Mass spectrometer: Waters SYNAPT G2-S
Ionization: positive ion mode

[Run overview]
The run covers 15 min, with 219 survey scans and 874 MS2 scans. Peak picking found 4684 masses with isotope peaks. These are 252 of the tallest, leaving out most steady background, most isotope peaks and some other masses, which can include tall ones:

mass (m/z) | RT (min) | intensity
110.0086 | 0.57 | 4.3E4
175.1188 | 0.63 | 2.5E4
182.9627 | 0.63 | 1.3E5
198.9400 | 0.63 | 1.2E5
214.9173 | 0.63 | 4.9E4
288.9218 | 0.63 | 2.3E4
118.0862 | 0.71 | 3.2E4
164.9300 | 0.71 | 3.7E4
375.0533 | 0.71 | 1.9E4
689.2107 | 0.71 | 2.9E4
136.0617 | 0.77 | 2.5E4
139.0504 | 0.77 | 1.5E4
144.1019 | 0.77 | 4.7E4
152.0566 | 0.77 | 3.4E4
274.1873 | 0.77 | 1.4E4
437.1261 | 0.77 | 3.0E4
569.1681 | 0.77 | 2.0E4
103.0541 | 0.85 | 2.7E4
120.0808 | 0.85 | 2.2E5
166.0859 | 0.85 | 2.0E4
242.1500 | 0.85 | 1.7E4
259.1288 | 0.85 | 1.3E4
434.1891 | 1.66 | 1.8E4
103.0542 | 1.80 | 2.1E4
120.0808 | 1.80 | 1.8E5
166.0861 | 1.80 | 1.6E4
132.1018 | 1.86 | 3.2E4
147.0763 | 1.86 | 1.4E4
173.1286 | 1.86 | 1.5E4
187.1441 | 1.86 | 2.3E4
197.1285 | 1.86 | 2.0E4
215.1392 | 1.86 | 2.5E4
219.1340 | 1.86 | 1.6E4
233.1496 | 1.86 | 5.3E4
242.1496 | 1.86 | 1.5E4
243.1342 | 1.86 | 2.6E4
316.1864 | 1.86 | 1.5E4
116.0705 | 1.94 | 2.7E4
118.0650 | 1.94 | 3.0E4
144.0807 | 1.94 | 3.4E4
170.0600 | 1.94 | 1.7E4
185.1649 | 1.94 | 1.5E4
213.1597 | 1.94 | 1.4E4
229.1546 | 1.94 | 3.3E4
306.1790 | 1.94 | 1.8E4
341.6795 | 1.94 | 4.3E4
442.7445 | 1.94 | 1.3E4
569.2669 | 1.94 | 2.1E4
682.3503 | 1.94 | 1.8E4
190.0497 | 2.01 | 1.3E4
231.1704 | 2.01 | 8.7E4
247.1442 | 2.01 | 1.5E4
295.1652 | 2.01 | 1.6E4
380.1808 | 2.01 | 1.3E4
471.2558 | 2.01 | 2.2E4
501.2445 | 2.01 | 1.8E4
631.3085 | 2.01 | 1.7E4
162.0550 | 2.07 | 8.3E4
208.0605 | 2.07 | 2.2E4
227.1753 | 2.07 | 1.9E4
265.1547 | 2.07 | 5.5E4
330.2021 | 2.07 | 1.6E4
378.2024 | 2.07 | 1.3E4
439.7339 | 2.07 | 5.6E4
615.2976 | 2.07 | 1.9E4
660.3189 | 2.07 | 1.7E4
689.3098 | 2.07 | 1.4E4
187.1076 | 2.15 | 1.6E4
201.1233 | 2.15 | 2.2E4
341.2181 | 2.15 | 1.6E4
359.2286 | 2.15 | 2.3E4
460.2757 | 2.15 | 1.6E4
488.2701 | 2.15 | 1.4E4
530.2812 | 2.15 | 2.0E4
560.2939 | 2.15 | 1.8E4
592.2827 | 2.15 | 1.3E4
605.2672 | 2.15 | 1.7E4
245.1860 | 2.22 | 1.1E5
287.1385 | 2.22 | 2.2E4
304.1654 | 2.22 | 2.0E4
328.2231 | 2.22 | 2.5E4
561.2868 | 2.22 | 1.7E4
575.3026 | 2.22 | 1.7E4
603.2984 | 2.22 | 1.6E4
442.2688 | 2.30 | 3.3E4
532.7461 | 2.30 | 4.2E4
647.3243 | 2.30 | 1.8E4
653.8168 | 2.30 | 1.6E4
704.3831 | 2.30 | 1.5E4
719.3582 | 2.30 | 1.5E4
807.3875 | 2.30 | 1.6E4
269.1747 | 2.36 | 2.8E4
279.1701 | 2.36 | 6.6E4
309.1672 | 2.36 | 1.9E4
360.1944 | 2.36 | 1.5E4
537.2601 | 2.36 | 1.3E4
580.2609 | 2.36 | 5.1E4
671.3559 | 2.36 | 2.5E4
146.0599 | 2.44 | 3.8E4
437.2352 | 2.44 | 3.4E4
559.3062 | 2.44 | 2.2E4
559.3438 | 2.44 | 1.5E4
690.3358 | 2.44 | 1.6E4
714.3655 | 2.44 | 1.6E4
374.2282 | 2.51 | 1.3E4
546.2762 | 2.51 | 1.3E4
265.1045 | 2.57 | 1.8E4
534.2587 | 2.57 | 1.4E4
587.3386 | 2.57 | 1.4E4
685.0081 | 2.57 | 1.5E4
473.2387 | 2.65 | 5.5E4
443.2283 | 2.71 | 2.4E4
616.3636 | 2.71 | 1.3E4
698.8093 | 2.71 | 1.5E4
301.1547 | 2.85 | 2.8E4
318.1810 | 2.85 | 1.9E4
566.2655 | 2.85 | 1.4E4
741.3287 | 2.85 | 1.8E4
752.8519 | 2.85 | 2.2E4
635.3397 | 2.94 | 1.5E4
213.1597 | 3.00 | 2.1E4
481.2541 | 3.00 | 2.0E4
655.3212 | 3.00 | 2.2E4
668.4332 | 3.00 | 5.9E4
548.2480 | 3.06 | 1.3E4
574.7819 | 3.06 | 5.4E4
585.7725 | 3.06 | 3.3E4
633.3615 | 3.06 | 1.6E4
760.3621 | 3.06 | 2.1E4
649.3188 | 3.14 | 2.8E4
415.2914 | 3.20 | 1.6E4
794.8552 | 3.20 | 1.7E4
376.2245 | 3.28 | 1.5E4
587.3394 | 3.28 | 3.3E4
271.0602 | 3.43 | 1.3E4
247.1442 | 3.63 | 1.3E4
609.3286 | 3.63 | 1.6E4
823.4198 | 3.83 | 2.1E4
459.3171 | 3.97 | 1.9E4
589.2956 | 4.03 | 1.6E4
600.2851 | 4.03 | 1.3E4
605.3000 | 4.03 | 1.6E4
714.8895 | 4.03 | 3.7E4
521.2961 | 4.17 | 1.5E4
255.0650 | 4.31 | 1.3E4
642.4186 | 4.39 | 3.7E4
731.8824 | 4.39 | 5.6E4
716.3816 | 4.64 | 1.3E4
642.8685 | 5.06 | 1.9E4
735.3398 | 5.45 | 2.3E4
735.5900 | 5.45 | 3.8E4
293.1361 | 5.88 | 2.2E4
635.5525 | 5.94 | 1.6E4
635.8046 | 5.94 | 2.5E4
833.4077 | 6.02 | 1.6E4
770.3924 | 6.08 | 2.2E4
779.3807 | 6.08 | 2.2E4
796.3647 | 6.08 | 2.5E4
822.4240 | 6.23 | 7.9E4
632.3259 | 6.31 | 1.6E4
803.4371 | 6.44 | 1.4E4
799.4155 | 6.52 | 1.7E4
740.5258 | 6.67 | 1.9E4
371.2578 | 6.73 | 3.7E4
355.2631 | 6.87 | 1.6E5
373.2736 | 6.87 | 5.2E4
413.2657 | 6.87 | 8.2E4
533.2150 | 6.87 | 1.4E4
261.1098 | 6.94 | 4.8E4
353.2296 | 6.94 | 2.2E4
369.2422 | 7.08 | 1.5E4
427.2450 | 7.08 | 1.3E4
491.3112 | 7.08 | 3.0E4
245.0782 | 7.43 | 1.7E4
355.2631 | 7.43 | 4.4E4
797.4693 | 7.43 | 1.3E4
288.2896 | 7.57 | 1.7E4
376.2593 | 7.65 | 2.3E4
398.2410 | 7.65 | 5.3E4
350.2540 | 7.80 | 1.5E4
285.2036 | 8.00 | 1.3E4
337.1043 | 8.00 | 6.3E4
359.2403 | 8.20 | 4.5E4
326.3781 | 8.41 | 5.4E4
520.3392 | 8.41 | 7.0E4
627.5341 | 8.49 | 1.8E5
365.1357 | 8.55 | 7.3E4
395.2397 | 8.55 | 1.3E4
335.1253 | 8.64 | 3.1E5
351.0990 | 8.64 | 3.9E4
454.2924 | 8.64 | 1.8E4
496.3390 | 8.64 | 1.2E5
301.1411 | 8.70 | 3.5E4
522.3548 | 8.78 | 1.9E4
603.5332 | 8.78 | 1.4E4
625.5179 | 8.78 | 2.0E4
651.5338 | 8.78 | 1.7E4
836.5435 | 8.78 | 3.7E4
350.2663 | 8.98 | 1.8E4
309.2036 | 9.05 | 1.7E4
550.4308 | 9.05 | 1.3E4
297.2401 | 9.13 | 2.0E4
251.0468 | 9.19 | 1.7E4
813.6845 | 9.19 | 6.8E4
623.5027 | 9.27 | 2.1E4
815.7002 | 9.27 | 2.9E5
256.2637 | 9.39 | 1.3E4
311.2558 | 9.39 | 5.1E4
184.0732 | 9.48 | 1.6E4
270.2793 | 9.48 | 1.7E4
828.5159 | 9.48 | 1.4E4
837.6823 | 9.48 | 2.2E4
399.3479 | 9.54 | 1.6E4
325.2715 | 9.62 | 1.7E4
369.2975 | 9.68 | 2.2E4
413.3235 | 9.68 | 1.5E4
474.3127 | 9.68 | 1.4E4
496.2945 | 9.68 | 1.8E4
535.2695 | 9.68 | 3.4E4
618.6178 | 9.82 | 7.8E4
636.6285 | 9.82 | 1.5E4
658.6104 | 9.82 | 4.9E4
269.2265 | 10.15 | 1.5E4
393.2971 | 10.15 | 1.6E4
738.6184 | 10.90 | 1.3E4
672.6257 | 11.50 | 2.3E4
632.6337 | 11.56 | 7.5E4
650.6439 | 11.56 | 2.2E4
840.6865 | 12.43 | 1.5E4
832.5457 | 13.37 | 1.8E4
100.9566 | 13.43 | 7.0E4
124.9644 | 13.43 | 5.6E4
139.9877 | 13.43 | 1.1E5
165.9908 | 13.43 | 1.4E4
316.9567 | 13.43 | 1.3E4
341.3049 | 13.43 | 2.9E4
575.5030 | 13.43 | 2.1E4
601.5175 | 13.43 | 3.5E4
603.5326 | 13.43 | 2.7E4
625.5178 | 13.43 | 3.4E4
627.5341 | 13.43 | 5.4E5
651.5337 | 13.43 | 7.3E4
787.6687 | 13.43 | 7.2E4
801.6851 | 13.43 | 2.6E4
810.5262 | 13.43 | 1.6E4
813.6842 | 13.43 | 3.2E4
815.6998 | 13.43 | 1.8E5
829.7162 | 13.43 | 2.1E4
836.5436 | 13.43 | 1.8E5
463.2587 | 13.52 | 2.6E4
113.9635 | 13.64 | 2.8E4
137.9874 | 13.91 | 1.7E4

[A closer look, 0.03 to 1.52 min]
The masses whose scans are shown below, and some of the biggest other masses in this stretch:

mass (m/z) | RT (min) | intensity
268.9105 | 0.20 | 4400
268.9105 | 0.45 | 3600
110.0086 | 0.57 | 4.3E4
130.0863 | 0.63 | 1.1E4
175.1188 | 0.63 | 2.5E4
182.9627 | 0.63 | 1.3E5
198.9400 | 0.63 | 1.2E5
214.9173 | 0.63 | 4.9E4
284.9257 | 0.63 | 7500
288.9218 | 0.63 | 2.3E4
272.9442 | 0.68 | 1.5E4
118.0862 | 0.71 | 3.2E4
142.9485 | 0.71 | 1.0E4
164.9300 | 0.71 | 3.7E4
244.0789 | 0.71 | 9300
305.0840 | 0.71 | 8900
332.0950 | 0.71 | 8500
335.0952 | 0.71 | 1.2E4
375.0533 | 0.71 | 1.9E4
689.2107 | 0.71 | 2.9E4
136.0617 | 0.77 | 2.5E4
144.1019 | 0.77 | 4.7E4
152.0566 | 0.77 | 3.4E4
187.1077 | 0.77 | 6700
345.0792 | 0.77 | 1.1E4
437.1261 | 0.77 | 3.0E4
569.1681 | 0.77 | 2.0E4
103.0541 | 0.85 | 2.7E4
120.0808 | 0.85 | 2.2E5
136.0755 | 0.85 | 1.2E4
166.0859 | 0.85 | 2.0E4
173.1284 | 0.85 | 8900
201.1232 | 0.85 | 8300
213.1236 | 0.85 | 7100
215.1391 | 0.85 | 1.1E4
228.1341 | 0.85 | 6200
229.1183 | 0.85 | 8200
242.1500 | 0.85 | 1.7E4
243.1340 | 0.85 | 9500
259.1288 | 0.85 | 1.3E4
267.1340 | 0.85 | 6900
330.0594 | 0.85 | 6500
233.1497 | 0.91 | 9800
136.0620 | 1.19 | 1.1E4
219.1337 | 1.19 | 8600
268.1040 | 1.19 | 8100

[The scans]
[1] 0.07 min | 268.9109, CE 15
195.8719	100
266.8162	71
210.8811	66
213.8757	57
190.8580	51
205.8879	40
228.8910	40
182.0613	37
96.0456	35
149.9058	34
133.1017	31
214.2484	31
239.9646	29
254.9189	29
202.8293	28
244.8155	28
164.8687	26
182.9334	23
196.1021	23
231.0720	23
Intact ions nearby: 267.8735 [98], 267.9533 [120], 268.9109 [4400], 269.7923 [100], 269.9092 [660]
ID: Unknown.

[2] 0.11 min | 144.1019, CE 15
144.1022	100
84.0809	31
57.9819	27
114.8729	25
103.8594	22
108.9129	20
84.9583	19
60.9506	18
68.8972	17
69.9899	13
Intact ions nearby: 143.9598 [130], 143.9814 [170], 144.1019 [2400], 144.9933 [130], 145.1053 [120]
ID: Tentative composition C7H14NO2+. Some main peaks are unassigned, so the spectrum may be mixed.

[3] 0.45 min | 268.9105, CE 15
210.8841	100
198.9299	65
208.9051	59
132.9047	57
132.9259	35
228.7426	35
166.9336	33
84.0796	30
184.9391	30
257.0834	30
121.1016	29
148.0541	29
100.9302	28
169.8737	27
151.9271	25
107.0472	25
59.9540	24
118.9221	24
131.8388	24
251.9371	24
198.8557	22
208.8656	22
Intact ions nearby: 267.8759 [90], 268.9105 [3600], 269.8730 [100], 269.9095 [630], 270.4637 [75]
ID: Unknown.

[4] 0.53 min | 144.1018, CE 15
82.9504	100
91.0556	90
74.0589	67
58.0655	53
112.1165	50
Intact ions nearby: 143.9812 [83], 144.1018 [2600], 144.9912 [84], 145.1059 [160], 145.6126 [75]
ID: Composition C7H14NO2+; not identified further. Confidence 0.91.
Annotated peaks: 58.0655: C3H8N+ (loss of C4H6O2) | 74.0589: C3H8NO+ (loss of C4H6O) | 91.0556: C7H7+ (loss of 2 H2O + NH3)

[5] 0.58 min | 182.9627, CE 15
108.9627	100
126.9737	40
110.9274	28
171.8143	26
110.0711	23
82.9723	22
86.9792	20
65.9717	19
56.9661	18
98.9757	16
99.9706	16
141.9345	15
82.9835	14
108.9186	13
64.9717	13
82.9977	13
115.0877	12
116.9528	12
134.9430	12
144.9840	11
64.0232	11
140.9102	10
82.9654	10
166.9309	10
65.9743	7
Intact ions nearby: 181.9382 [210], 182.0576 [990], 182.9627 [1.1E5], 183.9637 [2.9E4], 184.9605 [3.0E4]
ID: Losses from the precursor: C2H2O3 to 108.9627.

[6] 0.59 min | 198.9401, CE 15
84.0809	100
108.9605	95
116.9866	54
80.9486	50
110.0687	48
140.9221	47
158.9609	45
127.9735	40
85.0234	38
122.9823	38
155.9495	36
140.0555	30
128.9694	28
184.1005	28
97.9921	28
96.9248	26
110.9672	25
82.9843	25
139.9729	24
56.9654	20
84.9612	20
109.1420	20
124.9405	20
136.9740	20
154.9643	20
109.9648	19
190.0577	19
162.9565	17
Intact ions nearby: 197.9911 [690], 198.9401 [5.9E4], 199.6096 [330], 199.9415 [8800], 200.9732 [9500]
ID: Losses from the precursor: C2H2O3 to 124.9405.

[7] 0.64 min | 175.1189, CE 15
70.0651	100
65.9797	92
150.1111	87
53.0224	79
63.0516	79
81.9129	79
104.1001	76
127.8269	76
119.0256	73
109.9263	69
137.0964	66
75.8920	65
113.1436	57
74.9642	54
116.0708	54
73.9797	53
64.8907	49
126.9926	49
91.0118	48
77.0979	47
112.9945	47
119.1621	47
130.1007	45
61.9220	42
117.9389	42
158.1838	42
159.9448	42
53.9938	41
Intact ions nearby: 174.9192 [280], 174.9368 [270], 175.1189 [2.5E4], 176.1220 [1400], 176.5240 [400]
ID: Tentative composition C6H15N4O2+. This spectrum alone may not be enough to confirm it. Some main peaks are unassigned, so the spectrum may be mixed.

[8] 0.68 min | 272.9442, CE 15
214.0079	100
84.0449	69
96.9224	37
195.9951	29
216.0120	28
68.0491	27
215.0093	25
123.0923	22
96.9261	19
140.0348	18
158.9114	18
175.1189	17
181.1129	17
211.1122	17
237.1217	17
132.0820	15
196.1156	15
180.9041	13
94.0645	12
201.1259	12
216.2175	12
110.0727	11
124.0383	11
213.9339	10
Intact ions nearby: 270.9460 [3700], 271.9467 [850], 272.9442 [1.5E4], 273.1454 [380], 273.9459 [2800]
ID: Unassigned.

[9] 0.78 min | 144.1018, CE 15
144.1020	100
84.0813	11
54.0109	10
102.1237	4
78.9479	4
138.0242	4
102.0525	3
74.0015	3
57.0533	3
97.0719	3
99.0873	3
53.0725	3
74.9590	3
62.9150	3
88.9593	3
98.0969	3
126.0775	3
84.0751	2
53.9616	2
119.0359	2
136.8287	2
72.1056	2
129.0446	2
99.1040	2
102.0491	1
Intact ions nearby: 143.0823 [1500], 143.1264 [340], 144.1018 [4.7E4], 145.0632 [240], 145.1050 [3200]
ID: Tentative composition C7H14NO2+.

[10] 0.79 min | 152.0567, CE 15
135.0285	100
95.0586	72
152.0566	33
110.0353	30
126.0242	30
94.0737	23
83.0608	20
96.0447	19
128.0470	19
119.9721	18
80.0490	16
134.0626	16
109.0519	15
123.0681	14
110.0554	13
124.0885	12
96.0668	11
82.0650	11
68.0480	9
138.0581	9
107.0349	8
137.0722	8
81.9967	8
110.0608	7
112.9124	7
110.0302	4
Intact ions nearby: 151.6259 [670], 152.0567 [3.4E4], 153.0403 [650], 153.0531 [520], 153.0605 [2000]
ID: Composition C5H6N5O+; not identified further. Some main peaks are unassigned, so the spectrum may be mixed.

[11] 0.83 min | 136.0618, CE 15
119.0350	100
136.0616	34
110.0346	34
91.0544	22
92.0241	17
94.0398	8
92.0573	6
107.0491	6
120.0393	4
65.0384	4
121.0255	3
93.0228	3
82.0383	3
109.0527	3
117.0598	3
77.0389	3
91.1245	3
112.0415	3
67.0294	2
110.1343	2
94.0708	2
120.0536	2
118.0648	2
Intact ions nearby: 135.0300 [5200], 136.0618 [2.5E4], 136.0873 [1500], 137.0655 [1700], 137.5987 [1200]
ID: Tentative composition C5H6N5+. This spectrum alone may not be enough to confirm it. Confidence 0.75.
Annotated peaks: 92.0241: C4H2N3+ (loss of CH4N2) | 94.0398: C4H4N3+ (loss of CH2N2) | 119.0350: C5H3N4+ (loss of NH3) | 136.0616: C5H6N5+ precursor

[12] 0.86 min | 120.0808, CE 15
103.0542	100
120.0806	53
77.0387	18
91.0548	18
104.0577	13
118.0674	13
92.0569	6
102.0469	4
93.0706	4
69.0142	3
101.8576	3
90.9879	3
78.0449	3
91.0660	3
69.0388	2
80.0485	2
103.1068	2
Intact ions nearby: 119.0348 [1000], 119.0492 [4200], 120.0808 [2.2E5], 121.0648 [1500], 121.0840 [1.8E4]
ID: Tentative composition C8H10N+. Possibly formed in the source. Confidence 0.74.
Annotated peaks: 77.0387: C6H5+ (loss of C2H5N) | 91.0548: C7H7+ (loss of CH3N) | 103.0542: C8H7+ (loss of NH3) | 120.0806: C8H10N+ precursor

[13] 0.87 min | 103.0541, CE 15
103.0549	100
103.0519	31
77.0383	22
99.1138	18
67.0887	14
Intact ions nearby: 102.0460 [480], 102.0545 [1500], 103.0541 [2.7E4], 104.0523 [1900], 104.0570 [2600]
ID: Comes out with scan 12, whose fragments include this mass, so it may be a piece broken off in the ion source. From this scan alone: Tentative composition C8H7+. Possibly formed in the source.

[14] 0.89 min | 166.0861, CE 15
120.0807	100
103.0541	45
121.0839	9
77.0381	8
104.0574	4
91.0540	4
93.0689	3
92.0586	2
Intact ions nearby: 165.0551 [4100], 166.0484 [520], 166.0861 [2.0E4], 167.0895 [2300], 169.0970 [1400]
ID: Likely Phenylalanine, NC(Cc1ccccc1)C(=O)O or a close isomer (C9H11NO2, [M+H]+). Confidence 0.73. Likely class: Carboxylic acids and derivatives.
Annotated peaks: 77.0381: C6H5+ (loss of C3H7NO2) | 91.0540: C7H7+ (loss of C2H5NO2) | 103.0541: C8H7+ (loss of CH5NO2) | 120.0807: C8H10N+ (loss of CH2O2)
Structure candidates for C9H11NO2 [M+H]+, most likely first: Phenylalanine, NC(Cc1ccccc1)C(=O)O 47% | something else 53%

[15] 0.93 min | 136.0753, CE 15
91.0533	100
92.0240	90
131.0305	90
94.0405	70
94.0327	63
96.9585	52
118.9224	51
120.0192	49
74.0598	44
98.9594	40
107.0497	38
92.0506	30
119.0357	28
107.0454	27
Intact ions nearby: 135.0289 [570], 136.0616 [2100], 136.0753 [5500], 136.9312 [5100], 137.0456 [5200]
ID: Tentative composition C8H10NO+. Some main peaks are unassigned, so the spectrum may be mixed.

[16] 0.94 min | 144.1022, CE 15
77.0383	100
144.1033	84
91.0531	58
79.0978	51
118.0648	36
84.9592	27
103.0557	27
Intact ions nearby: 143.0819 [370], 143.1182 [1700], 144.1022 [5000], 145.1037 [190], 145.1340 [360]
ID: Tentative composition C7H14NO2+. Confidence 0.74.
Annotated peaks: 77.0383: C6H5+ | 91.0531: C7H7+ (loss of 2 H2O + NH3) | 144.1033: C7H14NO2+ precursor

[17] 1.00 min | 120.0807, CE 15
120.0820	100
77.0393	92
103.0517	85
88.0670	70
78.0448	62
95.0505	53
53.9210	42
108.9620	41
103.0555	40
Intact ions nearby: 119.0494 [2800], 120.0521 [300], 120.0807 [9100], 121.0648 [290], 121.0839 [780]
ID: Composition C8H10N+; not identified further.

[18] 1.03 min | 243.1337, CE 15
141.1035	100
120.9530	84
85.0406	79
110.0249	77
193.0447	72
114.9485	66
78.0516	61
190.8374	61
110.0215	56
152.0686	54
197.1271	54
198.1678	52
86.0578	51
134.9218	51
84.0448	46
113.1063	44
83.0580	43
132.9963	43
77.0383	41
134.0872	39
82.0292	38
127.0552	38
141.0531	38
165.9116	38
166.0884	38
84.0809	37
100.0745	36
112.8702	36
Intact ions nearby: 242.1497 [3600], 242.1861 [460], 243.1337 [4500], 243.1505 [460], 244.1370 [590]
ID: Tentative composition C11H19N2O4+. Some main peaks are unassigned, so the spectrum may be mixed.

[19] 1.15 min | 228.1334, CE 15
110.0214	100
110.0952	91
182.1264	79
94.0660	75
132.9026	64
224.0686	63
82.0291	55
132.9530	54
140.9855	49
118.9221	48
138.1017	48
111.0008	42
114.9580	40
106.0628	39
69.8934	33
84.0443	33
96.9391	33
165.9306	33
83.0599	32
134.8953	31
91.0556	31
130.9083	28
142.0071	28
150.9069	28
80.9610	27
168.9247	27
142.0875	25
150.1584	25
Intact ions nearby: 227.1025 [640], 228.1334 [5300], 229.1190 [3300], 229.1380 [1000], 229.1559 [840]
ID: Not annotated.

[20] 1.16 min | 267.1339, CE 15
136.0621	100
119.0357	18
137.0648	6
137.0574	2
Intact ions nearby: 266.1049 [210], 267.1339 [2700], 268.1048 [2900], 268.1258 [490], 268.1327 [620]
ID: Composition C13H19N2O4+; not identified further. Confidence 0.94. Likely class: Carboxylic acids and derivatives. A better scan would help confirm this.
Structure candidates for C13H18N2O4 [M+H]+, most likely first: CC(=O)NC(CCCCn1ccc(=O)cc1)C(=O)O (in silico) 10% | CC(=O)NC(CCCC[n+]1cccc(O)c1)C(=O)[O-] (in silico) 3% | something else 87%

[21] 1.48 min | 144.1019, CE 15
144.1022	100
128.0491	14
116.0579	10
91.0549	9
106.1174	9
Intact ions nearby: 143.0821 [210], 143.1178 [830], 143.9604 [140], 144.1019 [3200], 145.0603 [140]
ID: Tentative composition C7H14NO2+.

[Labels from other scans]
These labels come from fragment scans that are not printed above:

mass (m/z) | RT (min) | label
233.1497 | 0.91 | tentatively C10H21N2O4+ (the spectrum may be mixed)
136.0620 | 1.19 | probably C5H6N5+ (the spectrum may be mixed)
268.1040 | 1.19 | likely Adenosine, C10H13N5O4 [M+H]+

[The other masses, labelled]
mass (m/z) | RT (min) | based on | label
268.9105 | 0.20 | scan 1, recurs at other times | not assigned (perhaps background, or a peak's tail)
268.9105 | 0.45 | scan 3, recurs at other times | not assigned (perhaps background, or a peak's tail)
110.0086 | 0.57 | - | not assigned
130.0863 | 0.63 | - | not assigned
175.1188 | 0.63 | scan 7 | tentatively C6H15N4O2+ (the spectrum may be mixed)
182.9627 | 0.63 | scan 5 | not assigned
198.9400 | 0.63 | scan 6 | not assigned
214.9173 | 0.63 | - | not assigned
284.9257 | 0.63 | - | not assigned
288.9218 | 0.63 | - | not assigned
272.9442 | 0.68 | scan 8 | not assigned
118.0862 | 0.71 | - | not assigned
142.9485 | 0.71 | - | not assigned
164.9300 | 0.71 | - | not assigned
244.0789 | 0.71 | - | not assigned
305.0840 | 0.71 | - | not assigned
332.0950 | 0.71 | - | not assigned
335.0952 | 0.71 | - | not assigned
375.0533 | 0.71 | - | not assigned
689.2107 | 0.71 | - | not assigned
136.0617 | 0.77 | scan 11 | tentatively C5H6N5+
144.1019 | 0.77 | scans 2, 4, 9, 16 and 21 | tentatively C7H14NO2+ (the spectrum may be mixed)
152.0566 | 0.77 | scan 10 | probably C5H6N5O+ (the spectrum may be mixed)
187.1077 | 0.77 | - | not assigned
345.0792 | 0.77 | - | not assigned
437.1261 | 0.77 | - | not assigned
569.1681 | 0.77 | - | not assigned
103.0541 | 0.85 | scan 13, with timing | C8H7+, probably an in-source fragment of the molecule that gives 166.0859 (likely Phenylalanine or an isomer)
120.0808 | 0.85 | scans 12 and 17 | tentatively C8H10N+
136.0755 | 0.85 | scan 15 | tentatively C8H10NO+ (the spectrum may be mixed)
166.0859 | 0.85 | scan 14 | likely Phenylalanine or an isomer, C9H11NO2 [M+H]+
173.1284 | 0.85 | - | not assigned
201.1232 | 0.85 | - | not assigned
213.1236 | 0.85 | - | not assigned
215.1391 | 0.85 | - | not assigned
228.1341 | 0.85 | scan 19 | not assigned
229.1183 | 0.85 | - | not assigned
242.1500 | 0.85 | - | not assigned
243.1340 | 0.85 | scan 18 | tentatively C11H19N2O4+ (the spectrum may be mixed)
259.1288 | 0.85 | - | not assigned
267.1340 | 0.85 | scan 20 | probably C13H19N2O4+
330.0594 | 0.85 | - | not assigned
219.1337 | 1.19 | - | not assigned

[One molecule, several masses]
- At 0.85 min, 2 masses probably come from one molecule, likely Phenylalanine or an isomer (C9H11NO2): 166.0859 [M+H]+ and 103.0541 fragment.